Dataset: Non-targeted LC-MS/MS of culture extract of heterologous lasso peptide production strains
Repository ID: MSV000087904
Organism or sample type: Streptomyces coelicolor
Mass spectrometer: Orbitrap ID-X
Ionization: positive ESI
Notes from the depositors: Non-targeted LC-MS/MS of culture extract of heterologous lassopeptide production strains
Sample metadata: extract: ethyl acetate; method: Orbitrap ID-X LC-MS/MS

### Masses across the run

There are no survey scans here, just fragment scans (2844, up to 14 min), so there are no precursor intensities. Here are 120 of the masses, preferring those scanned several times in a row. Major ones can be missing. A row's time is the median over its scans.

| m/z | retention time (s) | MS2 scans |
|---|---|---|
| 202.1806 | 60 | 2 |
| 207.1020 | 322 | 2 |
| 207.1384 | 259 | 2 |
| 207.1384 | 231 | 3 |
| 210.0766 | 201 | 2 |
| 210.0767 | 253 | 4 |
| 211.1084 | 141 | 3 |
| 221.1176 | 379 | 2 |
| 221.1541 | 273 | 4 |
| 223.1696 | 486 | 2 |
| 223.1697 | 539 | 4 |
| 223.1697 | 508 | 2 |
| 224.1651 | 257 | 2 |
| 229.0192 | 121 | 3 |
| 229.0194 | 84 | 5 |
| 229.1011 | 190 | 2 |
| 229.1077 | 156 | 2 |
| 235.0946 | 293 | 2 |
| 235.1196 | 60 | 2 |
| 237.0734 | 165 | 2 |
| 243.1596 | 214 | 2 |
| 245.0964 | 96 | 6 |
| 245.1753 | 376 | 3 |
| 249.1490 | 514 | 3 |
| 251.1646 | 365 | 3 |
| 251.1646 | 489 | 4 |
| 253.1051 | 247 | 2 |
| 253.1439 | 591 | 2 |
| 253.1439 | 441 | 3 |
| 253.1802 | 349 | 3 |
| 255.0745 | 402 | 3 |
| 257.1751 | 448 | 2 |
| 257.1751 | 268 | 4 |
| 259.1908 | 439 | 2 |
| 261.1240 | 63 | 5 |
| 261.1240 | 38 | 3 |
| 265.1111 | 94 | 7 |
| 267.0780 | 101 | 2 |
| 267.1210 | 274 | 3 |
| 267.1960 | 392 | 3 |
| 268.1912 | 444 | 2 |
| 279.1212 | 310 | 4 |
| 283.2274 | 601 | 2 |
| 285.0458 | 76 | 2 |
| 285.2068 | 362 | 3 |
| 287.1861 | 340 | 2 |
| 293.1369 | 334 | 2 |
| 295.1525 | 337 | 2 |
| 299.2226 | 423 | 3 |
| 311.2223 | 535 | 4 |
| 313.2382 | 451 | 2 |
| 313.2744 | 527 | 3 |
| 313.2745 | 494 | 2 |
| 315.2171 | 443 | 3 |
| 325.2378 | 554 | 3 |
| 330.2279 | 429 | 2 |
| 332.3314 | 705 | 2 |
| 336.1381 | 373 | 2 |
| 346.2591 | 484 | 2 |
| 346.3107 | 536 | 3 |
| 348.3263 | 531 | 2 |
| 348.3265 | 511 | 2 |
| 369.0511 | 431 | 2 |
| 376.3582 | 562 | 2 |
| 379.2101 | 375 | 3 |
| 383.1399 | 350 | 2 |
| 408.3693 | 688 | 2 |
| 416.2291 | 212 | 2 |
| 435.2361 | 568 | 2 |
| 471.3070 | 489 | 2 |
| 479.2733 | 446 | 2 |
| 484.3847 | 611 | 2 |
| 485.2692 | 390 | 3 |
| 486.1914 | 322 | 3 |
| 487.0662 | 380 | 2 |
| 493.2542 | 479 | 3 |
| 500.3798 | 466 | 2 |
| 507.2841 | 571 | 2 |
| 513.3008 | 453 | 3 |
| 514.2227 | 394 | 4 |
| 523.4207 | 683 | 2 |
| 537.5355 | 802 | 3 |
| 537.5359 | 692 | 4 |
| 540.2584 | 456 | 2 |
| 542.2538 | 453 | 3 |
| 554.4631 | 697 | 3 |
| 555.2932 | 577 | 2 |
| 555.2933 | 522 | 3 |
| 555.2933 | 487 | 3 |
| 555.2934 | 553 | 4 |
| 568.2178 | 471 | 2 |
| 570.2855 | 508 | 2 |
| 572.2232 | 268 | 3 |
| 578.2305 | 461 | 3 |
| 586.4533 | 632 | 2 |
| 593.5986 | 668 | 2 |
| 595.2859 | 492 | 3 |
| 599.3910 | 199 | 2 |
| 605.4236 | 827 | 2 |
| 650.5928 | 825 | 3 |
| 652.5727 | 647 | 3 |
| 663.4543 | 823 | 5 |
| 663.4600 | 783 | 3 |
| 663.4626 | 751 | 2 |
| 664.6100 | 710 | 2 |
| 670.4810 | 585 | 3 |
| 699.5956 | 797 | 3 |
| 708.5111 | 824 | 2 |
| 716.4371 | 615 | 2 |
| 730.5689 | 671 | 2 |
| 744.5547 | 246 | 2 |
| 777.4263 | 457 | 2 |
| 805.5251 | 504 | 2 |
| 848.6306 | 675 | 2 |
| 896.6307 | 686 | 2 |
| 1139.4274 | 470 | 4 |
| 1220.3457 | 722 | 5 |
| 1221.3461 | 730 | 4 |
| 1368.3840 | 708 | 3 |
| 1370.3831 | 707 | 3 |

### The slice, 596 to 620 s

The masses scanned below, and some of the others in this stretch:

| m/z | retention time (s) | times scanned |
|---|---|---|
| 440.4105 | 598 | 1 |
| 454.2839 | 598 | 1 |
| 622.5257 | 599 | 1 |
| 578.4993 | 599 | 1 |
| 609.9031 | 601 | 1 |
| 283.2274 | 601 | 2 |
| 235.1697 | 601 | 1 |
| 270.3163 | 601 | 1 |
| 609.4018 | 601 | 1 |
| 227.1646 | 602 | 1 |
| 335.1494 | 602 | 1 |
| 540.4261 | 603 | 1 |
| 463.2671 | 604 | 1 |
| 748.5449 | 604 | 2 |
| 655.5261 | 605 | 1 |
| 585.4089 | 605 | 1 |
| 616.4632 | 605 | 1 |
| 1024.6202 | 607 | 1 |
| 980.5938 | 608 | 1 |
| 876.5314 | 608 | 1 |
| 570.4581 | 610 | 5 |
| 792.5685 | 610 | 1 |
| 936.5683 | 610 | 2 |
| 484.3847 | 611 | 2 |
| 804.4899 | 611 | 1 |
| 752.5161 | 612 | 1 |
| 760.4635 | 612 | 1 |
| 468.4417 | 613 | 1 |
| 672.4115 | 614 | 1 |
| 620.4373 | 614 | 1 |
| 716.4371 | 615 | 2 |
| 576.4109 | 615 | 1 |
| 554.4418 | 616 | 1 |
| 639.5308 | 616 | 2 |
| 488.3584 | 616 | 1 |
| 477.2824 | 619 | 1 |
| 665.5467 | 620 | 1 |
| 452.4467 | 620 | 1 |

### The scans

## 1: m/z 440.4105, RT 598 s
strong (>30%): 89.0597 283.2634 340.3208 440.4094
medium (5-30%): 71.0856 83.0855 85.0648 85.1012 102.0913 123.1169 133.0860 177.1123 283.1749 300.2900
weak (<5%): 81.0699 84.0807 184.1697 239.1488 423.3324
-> Likely formula C27H53NO3 ([M+H]+, ion C27H54NO3+).
Possible structures for C27H53NO3 [M+H]+ (probability):
CCCCCCCCCCCCCCCC(=O)OCCN1C(C)(C)CC(O)CC1(C)C (in silico): 0.13
something else: 0.87
Assigned peaks:
71.0856: C5H11+
81.0699: C6H9+
83.0855: C6H11+
84.0807: C5H10N+
85.0648: C5H9O+
85.1012: C6H13+
102.0913: C5H12NO+
123.1169: C9H15+
283.2634: C18H35O2+
300.2900: C18H38NO2+
340.3208: C21H42NO2+
440.4094: C27H54NO3+ precursor

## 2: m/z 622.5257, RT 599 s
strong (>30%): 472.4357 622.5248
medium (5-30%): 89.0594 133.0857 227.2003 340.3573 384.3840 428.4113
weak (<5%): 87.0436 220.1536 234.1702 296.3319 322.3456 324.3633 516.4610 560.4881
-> Likely formula C34H71NO8 ([M+H]+, ion C34H72NO8+).
Possible structures for C34H71NO8 [M+H]+ (probability):
CCCCCCCCCCCCCCCCCCN(CCOCCOCCOCCO)CCOCCOCCOCCO: 0.17
something else: 0.83
Assigned peaks:
220.1536: C10H22NO4+
227.2003: C14H27O2+
322.3456: C22H44N+
340.3573: C22H46NO+
384.3840: C24H50NO2+
472.4357: C28H58NO4+
560.4881: C32H66NO6+ (loss of C2H6O2)
622.5248: C34H72NO8+ precursor

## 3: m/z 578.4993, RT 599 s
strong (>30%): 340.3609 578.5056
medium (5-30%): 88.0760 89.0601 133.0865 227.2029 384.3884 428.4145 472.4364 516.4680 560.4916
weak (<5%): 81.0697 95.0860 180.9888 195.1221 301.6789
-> By mass alone: 89.0601 C4H9O2+, 88.0760 C4H10NO+.

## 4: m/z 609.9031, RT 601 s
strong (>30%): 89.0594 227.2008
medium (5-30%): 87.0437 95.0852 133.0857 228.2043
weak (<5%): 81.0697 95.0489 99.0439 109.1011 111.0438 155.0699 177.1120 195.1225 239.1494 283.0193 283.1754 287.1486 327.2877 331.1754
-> By mass alone: 133.0857 C6H13O3+, 95.0852 C7H11+, 89.0594 C4H9O2+, 87.0437 C4H7O2+.

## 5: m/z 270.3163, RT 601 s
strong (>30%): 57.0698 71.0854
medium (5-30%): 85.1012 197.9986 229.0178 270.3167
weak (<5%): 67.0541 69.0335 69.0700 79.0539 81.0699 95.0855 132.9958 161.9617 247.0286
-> Composition C18H40N+; not identified further. Likely class: Organonitrogen compounds.
Assigned peaks:
57.0698: C4H9+
71.0854: C5H11+
85.1012: C6H13+
270.3167: C18H40N+ precursor

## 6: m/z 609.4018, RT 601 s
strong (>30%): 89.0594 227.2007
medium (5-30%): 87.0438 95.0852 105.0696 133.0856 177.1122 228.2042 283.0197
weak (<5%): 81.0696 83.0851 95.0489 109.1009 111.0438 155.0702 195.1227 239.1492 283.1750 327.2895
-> Formula candidates: C34H57O9+ 0.70. If right, neutral C34H56O9, [M+H]+. Under C34H57O9+: fragment formulas: 227.2007 C14H27O2+, 105.0696 C8H9+, 95.0852 C7H11+, 87.0438 C4H7O2+.

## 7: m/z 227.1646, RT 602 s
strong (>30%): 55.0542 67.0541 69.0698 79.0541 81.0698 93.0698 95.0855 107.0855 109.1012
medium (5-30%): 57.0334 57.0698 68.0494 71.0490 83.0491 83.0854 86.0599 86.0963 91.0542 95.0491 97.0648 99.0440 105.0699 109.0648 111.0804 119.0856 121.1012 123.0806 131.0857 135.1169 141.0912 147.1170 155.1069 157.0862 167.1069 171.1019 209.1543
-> Precursor loses H2O to 209.1543, C4H8 to 171.1019. By mass alone: 171.1019 C9H15O3+, 167.1069 C10H15O2+, 157.0862 C8H13O3+, 155.1069 C9H15O2+, 141.0912 C8H13O2+, 135.1169 C10H15+, 123.0806 C8H11O+, 121.1012 C9H13+, 111.0804 C7H11O+, 109.1012 C8H13+, 109.0648 C7H9O+, 107.0855 C8H11+, 99.0440 C5H7O2+, 97.0648 C6H9O+, 95.0855 C7H11+, 95.0491 C6H7O+, 93.0698 C7H9+, 83.0854 C6H11+, 83.0491 C5H7O+, 81.0698 C6H9+, 79.0541 C6H7+, 71.0490 C4H7O+, 69.0698 C5H9+, 67.0541 C5H7+, 57.0698 C4H9+, 57.0334 C3H5O+, 55.0542 C4H7+.

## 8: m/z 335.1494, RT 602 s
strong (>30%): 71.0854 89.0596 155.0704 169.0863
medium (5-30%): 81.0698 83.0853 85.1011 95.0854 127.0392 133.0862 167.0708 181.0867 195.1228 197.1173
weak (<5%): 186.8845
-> Tentative composition C18H23O6+.
Assigned peaks:
71.0854: C5H11+
81.0698: C6H9+
83.0853: C6H11+
85.1011: C6H13+
89.0596: C4H9O2+
95.0854: C7H11+
127.0392: C6H7O3+
133.0862: C6H13O3+
155.0704: C8H11O3+
167.0708: C9H11O3+
169.0863: C9H13O3+
181.0867: C10H13O3+
197.1173: C11H17O3+

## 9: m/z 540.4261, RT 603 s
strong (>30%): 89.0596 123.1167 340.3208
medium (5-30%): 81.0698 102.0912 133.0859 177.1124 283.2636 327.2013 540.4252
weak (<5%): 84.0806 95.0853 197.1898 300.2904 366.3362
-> Likely formula C31H57NO6 ([M+H]+, ion C31H58NO6+). Likely class: Fatty Acyls.
Possible structures for C31H57NO6 [M+H]+ (probability):
CCCCCCCCCCCCCCCC(=O)OCCN1C(C)(C)CC(OC(=O)CCC(=O)O)CC1(C)C (in silico): 0.23
something else: 0.77
Assigned peaks:
81.0698: C6H9+
102.0912: C5H12NO+
123.1167: C9H15+
197.1898: C13H25O+
283.2636: C18H35O2+
340.3208: C21H42NO2+
366.3362: C23H44NO2+
540.4252: C31H58NO6+ precursor

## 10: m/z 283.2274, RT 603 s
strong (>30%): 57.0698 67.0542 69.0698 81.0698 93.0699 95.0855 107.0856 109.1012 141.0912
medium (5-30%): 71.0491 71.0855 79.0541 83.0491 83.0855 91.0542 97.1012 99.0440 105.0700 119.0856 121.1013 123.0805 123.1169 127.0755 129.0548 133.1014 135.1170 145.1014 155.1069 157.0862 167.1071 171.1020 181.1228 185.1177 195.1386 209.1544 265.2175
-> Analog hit: FA 18:2 | [M+H]+ | delta +1.9793 | +O -CH2. (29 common, 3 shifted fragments) That gives C17H30O3 ([M+H]+). The link is tentative.
Assigned peaks:
57.0698: C4H9+
67.0542: C5H7+
69.0698: C5H9+
71.0491: C4H7O+
71.0855: C5H11+
79.0541: C6H7+
81.0698: C6H9+
83.0491: C5H7O+
83.0855: C6H11+
91.0542: C7H7+
93.0699: C7H9+
95.0855: C7H11+
97.1012: C7H13+
99.0440: C5H7O2+
105.0700: C8H9+
107.0856: C8H11+
109.1012: C8H13+
119.0856: C9H11+
121.1013: C9H13+
123.0805: C8H11O+
123.1169: C9H15+
127.0755: C7H11O2+
133.1014: C10H13+
135.1170: C10H15+
145.1014: C11H13+

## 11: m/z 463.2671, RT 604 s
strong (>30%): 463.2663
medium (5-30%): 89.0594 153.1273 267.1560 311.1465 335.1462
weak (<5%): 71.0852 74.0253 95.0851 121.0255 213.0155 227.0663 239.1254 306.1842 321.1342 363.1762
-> Tentative composition C24H40NaO7+.
Assigned peaks:
71.0852: C5H11+
95.0851: C7H11+
121.0255: C5H6NaO2+
153.1273: C10H17O+
239.1254: C11H20NaO4+
267.1560: C13H24NaO4+
311.1465: C14H24NaO6+
335.1462: C16H24NaO6+
363.1762: C18H28NaO6+
463.2663: C24H40NaO7+ precursor

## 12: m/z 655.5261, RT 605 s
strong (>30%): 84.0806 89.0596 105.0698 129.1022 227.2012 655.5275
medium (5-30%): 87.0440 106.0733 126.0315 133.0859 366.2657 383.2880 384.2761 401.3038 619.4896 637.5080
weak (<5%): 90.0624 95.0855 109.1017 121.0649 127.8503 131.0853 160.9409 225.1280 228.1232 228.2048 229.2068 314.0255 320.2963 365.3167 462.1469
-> Tentative composition C37H71N2O7+. The call may need more than this one scan.
Possible structures for C37H70N2O7 [M+H]+ (probability):
CC(C)CCCCCCCCCCCC(=O)OC(CCCCCCCCCCCC(C)C)CC(=O)NCC(=O)NC(CO)C(=O)O: 0.21
NAGlySer 15:0/17:0, CCCCCCCCCCCCCCC(=O)OC(CCCCCCCC)CCCCCCCC(=O)NCC(=O)NC(CO)C(=O)O: 0.07
something else: 0.72
Assigned peaks:
84.0806: C5H10N+
87.0440: C4H7O2+
105.0698: C8H9+
121.0649: C8H9O+
126.0315: C6H6O3+•
129.1022: C6H13N2O+
225.1280: C16H17O+
227.2012: C14H27O2+
228.1232: C11H18NO4+
365.3167: C22H41N2O2+
655.5275: C37H71N2O7+ precursor

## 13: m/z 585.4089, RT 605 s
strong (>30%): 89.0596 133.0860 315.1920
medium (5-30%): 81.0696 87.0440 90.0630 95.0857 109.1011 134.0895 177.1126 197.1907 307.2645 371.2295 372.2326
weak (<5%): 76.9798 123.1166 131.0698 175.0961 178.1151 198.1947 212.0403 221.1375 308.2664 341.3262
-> By mass alone: 133.0860 C6H13O3+, 109.1011 C8H13+, 95.0857 C7H11+, 89.0596 C4H9O2+, 87.0440 C4H7O2+, 81.0696 C6H9+.

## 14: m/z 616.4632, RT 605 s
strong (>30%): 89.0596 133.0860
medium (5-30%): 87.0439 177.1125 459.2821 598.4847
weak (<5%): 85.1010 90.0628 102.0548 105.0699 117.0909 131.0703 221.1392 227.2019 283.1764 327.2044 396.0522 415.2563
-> Likely formula C30H62O11 ([M+NH4]+, ion C30H66NO11+). Likely class: Organooxygen compounds.
Possible structures for C30H62O11 [M+NH4]+ (probability):
CCCCCCCCCCOCCOCCOCCOCCOCCOCCOCCOCCOCCOCCO: 0.60
something else: 0.40
Assigned peaks:
87.0439: C4H7O2+
89.0596: C4H9O2+
133.0860: C6H13O3+
177.1125: C8H17O4+

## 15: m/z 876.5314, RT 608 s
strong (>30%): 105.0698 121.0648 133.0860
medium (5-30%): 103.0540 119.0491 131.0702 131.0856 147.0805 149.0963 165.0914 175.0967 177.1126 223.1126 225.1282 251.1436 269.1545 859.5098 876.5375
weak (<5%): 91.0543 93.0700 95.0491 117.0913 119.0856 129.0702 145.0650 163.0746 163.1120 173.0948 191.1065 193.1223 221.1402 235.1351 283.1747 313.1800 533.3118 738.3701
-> Likely formula C44H74O16 ([M+NH4]+, ion C44H78NO16+).
Possible structures for C44H74O16 [M+NH4]+ (probability):
OCCOCCOCCOCCOCCOCCOCCOCCOCCOCCOCCOCCOCCOCCOCCOc1ccc(CCc2ccccc2)cc1 (in silico): 0.06
CC(c1ccccc1)c1ccc(OCCOCCOCCOCCOCCOCCOCCOCCOCCOCCOCCOCCOCCOCCOCCO)cc1 (in silico): 0.04
something else: 0.90
Assigned peaks:
91.0543: C7H7+
103.0540: C8H7+
105.0698: C8H9+
119.0491: C8H7O+
121.0648: C8H9O+
131.0702: C6H11O3+
131.0856: C10H11+
133.0860: C6H13O3+
147.0805: C10H11O+
149.0963: C10H13O+
165.0914: C10H13O2+
175.0967: C8H15O4+
177.1126: C8H17O4+
191.1065: C12H15O2+
193.1223: C12H17O2+
251.1436: C18H19O+
313.1800: C20H25O3+
876.5375: C44H78NO16+ precursor

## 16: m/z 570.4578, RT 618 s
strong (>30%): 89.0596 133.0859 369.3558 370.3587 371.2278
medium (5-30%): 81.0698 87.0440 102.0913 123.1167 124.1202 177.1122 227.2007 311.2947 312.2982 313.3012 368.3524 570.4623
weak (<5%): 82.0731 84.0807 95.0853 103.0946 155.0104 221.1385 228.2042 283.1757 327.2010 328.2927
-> Likely formula C29H60O9 ([M+NH4]+, ion C29H64NO9+). Likely class: Organooxygen compounds. This scan alone may not settle the call.
Possible structures for C29H60O9 [M+NH4]+ (probability):
CCCCCCCCCCCC(C)OCCOCCOCCOCCOCCOCCOCCOCCO: 0.23
CCCCCCCCCCCCCOCCOCCOCCOCCOCCOCCOCCOCCO: 0.13
CCCCCCCCCCC(CC)OCCOCCOCCOCCOCCOCCOCCOCCO (in silico): 0.03
CCCCCCC(CCCCCC)OCCOCCOCCOCCOCCOCCOCCOCCO (in silico): 0.03
something else: 0.58
Assigned peaks:
81.0698: C6H9+
87.0440: C4H7O2+
89.0596: C4H9O2+
123.1167: C9H15+
133.0859: C6H13O3+
177.1122: C8H17O4+
227.2007: C14H27O2+
283.1757: C12H27O7+
311.2947: C20H39O2+
371.2278: C16H35O9+
570.4623: C29H64NO9+ precursor

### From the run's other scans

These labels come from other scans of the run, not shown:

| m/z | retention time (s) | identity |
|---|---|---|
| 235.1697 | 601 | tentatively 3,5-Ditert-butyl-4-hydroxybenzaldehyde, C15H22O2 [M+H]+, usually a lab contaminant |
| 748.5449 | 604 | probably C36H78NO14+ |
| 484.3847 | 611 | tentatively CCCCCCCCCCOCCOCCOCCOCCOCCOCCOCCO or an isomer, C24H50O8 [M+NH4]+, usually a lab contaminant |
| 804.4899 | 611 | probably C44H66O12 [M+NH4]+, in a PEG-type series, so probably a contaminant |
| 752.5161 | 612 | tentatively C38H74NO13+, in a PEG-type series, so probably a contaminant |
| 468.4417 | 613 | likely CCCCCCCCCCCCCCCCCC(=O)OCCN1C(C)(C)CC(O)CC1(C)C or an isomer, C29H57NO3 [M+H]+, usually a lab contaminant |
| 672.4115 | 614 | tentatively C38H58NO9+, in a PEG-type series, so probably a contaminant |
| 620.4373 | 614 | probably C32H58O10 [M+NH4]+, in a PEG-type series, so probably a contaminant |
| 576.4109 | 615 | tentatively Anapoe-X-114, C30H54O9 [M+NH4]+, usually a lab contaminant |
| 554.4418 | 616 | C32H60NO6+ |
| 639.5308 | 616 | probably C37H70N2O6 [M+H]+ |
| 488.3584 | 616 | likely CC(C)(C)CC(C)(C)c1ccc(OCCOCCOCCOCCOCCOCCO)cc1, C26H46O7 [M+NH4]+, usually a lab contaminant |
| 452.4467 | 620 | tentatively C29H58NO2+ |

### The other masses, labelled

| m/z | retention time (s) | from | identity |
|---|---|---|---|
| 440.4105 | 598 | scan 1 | probably C27H53NO3 [M+H]+ |
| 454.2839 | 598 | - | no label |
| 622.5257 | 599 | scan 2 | probably C34H71NO8 [M+H]+ |
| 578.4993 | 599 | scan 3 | no label |
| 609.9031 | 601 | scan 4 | no label |
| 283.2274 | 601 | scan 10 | probably C17H30O3 [M+H]+ |
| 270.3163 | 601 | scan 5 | C18H40N+ |
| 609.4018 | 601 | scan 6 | no label |
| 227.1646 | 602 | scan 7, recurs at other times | no label (perhaps background, or a peak's tail) |
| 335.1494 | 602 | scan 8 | tentatively C18H23O6+ |
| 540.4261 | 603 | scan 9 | probably C31H57NO6 [M+H]+ |
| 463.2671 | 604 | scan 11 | tentatively C24H40NaO7+ |
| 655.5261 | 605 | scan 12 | tentatively C37H71N2O7+ |
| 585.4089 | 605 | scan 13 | no label |
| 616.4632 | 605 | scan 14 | probably C30H62O11 [M+NH4]+, in a PEG-type series, so probably a contaminant |
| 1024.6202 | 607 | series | probably a PEG-type polymer or detergent, one of a series with steps of C2H4O |
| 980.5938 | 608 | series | probably a PEG-type polymer or detergent, one of a series with steps of C2H4O |
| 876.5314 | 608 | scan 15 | probably C44H74O16 [M+NH4]+ |
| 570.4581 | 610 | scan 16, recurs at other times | probably C29H60O9 [M+NH4]+ (perhaps background, or a peak's tail) |
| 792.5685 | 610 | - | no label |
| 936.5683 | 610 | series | probably a PEG-type polymer or detergent, one of a series with steps of C2H4O |
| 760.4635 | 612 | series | probably a PEG-type polymer or detergent, one of a series with steps of C2H4O |
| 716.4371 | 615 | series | probably a PEG-type polymer or detergent, one of a series with steps of C2H4O |
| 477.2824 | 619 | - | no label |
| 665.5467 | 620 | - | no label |